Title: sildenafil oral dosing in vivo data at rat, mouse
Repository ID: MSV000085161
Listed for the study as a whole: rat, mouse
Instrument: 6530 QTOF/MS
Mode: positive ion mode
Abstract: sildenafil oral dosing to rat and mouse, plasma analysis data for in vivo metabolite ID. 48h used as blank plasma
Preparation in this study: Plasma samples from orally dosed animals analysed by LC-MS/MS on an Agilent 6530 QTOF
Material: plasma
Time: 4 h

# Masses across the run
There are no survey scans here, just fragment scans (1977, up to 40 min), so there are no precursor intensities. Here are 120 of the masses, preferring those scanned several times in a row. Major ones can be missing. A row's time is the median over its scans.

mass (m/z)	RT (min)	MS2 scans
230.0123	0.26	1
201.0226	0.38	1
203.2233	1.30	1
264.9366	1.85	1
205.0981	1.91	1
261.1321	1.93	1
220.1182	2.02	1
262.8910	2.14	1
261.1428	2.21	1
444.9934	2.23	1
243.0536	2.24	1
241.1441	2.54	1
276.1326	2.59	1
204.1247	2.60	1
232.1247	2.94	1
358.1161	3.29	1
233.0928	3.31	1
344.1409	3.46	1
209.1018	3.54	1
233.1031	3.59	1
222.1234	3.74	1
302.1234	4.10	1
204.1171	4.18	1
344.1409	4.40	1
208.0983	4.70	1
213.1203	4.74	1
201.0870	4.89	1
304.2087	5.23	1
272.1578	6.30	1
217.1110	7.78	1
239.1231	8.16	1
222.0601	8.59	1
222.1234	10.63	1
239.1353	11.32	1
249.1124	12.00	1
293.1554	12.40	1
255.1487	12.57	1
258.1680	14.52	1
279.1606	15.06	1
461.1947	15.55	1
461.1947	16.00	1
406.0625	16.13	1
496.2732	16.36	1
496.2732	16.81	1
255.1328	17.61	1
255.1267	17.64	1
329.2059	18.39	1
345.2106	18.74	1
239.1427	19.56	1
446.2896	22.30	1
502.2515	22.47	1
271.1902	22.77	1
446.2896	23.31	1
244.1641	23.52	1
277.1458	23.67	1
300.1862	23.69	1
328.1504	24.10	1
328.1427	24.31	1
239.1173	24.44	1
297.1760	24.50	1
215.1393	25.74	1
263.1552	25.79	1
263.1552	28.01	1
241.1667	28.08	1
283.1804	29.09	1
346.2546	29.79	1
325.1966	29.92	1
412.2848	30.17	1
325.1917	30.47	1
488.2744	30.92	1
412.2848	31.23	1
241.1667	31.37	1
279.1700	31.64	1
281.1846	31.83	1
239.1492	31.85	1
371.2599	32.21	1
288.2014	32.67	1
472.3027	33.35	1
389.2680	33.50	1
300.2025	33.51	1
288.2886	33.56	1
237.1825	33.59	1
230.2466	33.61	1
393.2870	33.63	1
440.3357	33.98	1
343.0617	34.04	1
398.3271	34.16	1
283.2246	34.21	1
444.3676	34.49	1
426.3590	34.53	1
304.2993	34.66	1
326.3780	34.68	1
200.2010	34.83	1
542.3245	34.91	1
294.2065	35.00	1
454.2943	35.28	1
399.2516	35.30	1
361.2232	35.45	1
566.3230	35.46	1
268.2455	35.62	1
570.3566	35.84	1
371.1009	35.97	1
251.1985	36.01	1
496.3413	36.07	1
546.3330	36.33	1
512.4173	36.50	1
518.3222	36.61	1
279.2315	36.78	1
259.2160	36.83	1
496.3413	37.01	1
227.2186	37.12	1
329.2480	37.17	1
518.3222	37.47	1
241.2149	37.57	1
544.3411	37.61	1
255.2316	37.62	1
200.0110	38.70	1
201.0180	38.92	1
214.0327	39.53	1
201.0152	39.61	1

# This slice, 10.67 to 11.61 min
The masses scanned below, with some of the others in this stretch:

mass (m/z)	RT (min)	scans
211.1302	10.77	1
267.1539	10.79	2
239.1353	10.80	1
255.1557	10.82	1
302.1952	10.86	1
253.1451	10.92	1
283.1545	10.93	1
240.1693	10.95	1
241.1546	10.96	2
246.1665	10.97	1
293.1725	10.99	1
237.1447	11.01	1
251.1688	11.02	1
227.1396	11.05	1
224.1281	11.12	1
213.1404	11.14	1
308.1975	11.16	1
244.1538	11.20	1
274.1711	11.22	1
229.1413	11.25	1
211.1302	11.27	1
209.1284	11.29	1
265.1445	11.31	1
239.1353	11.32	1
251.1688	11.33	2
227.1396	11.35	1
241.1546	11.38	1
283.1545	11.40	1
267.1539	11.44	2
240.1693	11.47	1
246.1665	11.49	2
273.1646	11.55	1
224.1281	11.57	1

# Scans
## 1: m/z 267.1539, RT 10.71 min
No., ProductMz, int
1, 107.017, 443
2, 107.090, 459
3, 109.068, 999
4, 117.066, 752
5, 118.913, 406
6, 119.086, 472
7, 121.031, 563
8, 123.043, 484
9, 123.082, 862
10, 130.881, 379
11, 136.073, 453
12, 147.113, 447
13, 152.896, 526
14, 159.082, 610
Low-mass fragments fit 119.086 C9H11+.

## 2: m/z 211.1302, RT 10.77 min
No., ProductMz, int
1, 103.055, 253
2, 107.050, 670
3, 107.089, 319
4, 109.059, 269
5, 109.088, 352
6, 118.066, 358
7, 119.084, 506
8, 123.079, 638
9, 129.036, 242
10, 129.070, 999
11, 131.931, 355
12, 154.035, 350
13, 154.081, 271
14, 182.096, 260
No confident match or formula.

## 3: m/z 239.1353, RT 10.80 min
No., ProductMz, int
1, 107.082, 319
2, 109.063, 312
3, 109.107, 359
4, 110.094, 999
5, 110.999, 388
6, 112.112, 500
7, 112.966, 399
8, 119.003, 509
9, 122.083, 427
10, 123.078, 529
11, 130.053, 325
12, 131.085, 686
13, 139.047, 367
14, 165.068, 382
Low-mass fragments fit 112.112 C7H14N+.

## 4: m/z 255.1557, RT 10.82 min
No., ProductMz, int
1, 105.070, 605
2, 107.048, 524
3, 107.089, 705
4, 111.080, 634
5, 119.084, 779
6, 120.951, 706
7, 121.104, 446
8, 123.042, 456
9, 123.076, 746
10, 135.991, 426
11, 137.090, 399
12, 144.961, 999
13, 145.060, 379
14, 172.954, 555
Unassigned.

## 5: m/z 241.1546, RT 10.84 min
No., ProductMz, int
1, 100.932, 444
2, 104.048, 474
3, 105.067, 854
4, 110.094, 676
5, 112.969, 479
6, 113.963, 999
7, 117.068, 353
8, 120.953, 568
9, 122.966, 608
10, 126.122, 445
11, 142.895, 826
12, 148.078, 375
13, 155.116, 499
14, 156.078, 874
Tentative composition C12H21N2O3+. This scan alone may not settle the call. Some main peaks are unassigned, so the spectrum may be mixed.

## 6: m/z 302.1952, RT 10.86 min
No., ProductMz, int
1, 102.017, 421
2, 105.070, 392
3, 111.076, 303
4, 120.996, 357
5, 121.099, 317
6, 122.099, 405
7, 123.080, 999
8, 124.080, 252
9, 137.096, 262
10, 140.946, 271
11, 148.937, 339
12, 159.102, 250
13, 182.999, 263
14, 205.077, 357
Tentative composition C15H28NO5+. Some main peaks are unassigned, so the spectrum may be mixed.

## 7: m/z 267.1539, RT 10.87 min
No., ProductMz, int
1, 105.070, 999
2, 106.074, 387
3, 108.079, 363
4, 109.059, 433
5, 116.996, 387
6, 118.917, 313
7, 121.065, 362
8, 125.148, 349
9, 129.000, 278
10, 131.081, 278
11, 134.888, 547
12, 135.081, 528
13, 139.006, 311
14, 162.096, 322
Low-mass fragments fit 131.081 C5H11N2O2+, 105.070 C8H9+.

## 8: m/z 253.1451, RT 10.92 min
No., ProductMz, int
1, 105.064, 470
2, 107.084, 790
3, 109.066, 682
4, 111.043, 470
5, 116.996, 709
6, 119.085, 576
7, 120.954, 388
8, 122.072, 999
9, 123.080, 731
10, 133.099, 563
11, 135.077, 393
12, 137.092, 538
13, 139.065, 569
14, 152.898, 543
Tentative composition C14H21O4+. This spectrum alone may not be enough to confirm it. Some main peaks are unassigned, so the spectrum may be mixed.

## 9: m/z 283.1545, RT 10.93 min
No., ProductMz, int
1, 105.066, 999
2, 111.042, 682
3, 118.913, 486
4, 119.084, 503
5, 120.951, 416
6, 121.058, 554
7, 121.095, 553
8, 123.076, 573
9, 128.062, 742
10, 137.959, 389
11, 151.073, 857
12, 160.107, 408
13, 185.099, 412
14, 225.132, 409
Tentative composition C15H23O5+. Some main peaks are unassigned, so the spectrum may be mixed.

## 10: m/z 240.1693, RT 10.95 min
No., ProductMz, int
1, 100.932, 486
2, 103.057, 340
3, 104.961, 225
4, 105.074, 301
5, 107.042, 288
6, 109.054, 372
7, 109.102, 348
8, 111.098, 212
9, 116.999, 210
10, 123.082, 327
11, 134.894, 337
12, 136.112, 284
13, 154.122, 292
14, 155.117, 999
Low-mass fragments fit 136.112 C9H14N+.

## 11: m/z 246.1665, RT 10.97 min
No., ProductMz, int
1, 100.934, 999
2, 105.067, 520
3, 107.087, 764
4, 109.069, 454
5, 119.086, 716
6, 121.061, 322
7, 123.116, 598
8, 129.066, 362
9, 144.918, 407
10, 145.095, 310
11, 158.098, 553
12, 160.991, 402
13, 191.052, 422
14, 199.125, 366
Not annotated.

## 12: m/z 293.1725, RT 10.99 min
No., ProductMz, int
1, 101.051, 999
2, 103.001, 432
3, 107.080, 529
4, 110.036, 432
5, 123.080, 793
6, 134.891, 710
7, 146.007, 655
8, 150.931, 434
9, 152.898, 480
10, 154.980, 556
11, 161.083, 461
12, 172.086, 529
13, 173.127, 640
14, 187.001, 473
Low-mass fragments fit 107.080 C3H11N2O2+, 103.001 C3H3O4+.

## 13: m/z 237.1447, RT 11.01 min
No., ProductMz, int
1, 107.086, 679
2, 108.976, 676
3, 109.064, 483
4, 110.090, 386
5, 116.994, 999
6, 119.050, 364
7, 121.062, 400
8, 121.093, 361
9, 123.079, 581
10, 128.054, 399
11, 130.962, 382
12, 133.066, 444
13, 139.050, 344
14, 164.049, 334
No annotation.

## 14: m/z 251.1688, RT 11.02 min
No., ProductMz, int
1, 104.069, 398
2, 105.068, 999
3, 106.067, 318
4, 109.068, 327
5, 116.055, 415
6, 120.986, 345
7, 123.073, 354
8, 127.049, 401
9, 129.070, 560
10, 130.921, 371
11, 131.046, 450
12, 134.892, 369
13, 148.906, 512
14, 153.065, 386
No annotation.

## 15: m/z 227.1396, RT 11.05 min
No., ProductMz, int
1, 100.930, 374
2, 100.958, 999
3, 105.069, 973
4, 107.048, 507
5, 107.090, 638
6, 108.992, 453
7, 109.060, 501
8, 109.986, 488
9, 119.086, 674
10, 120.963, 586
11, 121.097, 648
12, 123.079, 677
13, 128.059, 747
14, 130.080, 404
Low-mass fragments fit 119.086 C9H11+.

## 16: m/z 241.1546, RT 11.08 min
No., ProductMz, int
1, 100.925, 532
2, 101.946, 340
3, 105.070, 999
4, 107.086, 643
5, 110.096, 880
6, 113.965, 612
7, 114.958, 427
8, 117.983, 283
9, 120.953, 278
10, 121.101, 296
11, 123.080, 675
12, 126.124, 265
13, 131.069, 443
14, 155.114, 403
Tentative composition C12H21N2O3+. Some main peaks are unassigned, so the spectrum may be mixed.

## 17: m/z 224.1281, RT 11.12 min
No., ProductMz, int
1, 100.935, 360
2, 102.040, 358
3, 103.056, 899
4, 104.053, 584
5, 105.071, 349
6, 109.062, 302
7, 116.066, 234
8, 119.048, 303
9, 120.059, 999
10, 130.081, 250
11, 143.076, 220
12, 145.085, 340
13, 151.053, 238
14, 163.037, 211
Tentative composition C12H18NO3+. Some main peaks are unassigned, so the spectrum may be mixed.

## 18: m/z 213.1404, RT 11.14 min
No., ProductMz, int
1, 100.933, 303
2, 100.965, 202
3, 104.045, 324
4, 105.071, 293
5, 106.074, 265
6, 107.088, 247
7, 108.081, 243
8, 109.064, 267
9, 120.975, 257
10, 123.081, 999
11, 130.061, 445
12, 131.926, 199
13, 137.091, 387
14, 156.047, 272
Low-mass fragments fit 108.081 C7H10N+, 105.071 C8H9+.

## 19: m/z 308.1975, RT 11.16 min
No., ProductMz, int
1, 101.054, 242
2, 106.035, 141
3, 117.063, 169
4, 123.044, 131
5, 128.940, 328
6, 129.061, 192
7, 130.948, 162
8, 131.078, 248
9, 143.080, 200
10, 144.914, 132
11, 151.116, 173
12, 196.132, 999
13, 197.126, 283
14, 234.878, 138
Tentative composition C16H26N3O3+. Some main peaks are unassigned, so the spectrum may be mixed.

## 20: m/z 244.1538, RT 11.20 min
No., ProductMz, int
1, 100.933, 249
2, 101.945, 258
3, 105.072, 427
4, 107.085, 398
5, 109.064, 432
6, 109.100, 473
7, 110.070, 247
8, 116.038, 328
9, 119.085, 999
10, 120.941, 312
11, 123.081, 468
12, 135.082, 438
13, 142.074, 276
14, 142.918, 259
Tentative composition C12H22NO4+. Some main peaks are unassigned, so the spectrum may be mixed.

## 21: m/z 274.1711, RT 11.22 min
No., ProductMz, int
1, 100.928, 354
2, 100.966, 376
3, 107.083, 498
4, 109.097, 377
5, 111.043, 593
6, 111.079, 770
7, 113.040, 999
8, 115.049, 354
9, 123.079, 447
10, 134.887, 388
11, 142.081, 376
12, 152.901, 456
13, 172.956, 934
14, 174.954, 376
Unassigned.

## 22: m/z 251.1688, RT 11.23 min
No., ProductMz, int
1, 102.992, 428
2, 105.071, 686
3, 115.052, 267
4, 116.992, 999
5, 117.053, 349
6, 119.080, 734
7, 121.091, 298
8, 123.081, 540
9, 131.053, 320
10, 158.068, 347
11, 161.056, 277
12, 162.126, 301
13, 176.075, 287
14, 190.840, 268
No annotation.

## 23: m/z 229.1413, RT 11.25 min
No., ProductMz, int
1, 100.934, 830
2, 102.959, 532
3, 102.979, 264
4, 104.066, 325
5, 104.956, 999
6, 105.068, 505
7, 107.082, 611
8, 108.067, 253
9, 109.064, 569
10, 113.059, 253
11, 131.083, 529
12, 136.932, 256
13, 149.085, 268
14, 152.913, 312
Not annotated.

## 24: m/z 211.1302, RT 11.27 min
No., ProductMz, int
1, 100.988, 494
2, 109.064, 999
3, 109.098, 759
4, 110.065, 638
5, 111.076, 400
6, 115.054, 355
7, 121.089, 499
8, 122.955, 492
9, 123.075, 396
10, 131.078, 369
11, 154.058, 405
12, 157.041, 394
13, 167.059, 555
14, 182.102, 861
No annotation.

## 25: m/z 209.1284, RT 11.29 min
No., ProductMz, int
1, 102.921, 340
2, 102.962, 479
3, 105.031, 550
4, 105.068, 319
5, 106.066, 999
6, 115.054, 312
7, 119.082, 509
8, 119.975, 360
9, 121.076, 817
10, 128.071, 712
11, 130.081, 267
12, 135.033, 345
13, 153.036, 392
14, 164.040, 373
Tentative composition C11H17N2O2+. Some main peaks are unassigned, so the spectrum may be mixed.

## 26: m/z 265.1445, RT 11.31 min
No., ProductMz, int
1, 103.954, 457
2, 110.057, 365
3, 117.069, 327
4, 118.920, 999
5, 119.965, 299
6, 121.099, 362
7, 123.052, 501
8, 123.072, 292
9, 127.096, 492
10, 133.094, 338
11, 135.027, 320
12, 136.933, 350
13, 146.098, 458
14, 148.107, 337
Low-mass fragments fit 148.107 C5H14N3O2+.

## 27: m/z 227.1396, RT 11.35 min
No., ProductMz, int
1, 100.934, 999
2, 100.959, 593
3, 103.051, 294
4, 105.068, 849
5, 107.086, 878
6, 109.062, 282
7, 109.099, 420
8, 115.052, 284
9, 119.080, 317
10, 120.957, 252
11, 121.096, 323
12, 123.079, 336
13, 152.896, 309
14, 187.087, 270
Tentative composition C11H19N2O3+. Another ion of the same compound would help confirm this. Some main peaks are unassigned, so the spectrum may be mixed.

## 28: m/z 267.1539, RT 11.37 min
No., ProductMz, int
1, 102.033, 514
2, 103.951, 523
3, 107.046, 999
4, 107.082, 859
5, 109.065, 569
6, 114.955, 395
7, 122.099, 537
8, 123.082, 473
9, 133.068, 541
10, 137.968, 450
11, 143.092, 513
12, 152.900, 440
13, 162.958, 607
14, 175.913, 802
No confident match or formula.

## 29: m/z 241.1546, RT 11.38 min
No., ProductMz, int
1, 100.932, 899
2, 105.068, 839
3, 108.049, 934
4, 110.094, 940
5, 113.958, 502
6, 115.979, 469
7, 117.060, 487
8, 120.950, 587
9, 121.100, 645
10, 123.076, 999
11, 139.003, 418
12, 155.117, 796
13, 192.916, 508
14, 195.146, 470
Tentative composition C12H21N2O3+. Some main peaks are unassigned, so the spectrum may be mixed.

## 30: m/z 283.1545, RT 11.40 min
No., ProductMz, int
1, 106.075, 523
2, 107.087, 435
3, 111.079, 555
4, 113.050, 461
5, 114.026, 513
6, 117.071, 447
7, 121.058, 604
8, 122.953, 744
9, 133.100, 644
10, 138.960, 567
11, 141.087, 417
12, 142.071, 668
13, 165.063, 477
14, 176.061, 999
Tentative composition C15H23O5+. Some main peaks are unassigned, so the spectrum may be mixed.

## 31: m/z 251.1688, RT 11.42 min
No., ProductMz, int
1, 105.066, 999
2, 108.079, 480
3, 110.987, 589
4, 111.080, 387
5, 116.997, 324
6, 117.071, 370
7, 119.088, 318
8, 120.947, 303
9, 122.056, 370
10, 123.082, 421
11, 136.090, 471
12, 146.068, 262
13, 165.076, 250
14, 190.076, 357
Unassigned.

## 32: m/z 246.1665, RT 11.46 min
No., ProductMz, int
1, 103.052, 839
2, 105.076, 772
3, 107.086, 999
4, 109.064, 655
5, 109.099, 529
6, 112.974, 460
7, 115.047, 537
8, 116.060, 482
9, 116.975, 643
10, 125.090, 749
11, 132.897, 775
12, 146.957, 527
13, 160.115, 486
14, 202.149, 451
Unknown.

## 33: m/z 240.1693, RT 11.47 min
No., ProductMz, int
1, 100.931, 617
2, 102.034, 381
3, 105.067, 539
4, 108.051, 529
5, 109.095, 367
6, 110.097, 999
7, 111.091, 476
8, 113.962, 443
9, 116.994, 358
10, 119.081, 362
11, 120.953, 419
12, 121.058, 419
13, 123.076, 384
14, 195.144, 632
Low-mass fragments fit 119.081 C4H11N2O2+.

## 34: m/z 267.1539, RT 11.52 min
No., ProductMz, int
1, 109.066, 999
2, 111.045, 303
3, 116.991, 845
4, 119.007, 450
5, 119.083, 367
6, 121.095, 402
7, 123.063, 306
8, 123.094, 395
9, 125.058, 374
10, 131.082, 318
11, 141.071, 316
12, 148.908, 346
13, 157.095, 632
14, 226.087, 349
Neutral losses: C6H10O4 to 121.095.

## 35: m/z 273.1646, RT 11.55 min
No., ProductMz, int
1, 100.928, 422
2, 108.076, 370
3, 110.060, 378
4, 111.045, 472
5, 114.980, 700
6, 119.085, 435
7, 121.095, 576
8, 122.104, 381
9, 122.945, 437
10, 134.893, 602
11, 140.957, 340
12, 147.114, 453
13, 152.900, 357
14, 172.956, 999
Low-mass fragments fit 111.045 C6H7O2+.

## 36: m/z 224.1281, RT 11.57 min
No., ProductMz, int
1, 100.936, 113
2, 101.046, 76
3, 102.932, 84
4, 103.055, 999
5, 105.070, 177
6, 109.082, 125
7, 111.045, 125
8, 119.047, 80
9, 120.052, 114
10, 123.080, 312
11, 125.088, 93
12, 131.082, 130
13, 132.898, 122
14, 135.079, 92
The ion is C12H18NO3+. Estimated probability 0.93.
Peak assignments: 103.055 C8H7+ (loss of C4H11NO3); 105.070 C8H9+ (loss of C4H9NO3); 111.045 C6H7O2+ (loss of C6H11NO); 135.079 C9H11O+ (loss of C3H7NO2)

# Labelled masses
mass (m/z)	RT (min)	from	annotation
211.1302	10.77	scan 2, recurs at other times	unknown (perhaps background, or a peak's tail)
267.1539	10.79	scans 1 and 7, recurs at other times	unknown (perhaps background, or a peak's tail)
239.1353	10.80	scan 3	unknown
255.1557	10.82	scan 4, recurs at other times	unknown (perhaps background, or a peak's tail)
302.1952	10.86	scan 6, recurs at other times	tentatively C15H28NO5+ (the spectrum may be mixed) (perhaps background, or a peak's tail)
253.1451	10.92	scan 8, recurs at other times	tentatively C14H21O4+ (the spectrum may be mixed) (perhaps background, or a peak's tail)
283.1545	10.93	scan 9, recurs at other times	tentatively C15H23O5+ (the spectrum may be mixed) (perhaps background, or a peak's tail)
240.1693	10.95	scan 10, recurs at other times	unknown (perhaps background, or a peak's tail)
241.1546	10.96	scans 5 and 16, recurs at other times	tentatively C12H21N2O3+ (the spectrum may be mixed) (perhaps background, or a peak's tail)
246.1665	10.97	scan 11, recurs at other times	unknown (perhaps background, or a peak's tail)
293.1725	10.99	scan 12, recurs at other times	unknown (perhaps background, or a peak's tail)
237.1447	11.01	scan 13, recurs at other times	unknown (perhaps background, or a peak's tail)
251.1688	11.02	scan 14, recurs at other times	unknown (perhaps background, or a peak's tail)
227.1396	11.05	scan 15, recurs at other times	unknown (perhaps background, or a peak's tail)
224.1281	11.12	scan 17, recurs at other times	tentatively C12H18NO3+ (the spectrum may be mixed) (perhaps background, or a peak's tail)
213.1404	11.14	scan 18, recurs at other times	unknown (perhaps background, or a peak's tail)
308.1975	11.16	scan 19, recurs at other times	tentatively C16H26N3O3+ (the spectrum may be mixed) (perhaps background, or a peak's tail)
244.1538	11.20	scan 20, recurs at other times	tentatively C12H22NO4+ (the spectrum may be mixed) (perhaps background, or a peak's tail)
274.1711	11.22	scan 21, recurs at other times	unknown (perhaps background, or a peak's tail)
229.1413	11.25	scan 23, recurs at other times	unknown (perhaps background, or a peak's tail)
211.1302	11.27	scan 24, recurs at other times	unknown (perhaps background, or a peak's tail)
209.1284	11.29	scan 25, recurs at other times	tentatively C11H17N2O2+ (the spectrum may be mixed) (perhaps background, or a peak's tail)
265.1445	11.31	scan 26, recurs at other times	unknown (perhaps background, or a peak's tail)
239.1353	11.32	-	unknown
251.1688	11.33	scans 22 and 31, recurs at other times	unknown (perhaps background, or a peak's tail)
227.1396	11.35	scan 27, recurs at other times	tentatively C11H19N2O3+ (the spectrum may be mixed) (perhaps background, or a peak's tail)
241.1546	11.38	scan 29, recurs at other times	tentatively C12H21N2O3+ (the spectrum may be mixed) (perhaps background, or a peak's tail)
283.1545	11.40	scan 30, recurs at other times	tentatively C15H23O5+ (the spectrum may be mixed) (perhaps background, or a peak's tail)
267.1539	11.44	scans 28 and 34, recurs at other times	unknown (perhaps background, or a peak's tail)
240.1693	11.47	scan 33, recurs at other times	unknown (perhaps background, or a peak's tail)
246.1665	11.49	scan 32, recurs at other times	unknown (perhaps background, or a peak's tail)
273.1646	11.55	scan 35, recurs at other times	unknown (perhaps background, or a peak's tail)
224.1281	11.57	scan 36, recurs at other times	C12H18NO3+ (perhaps background, or a peak's tail)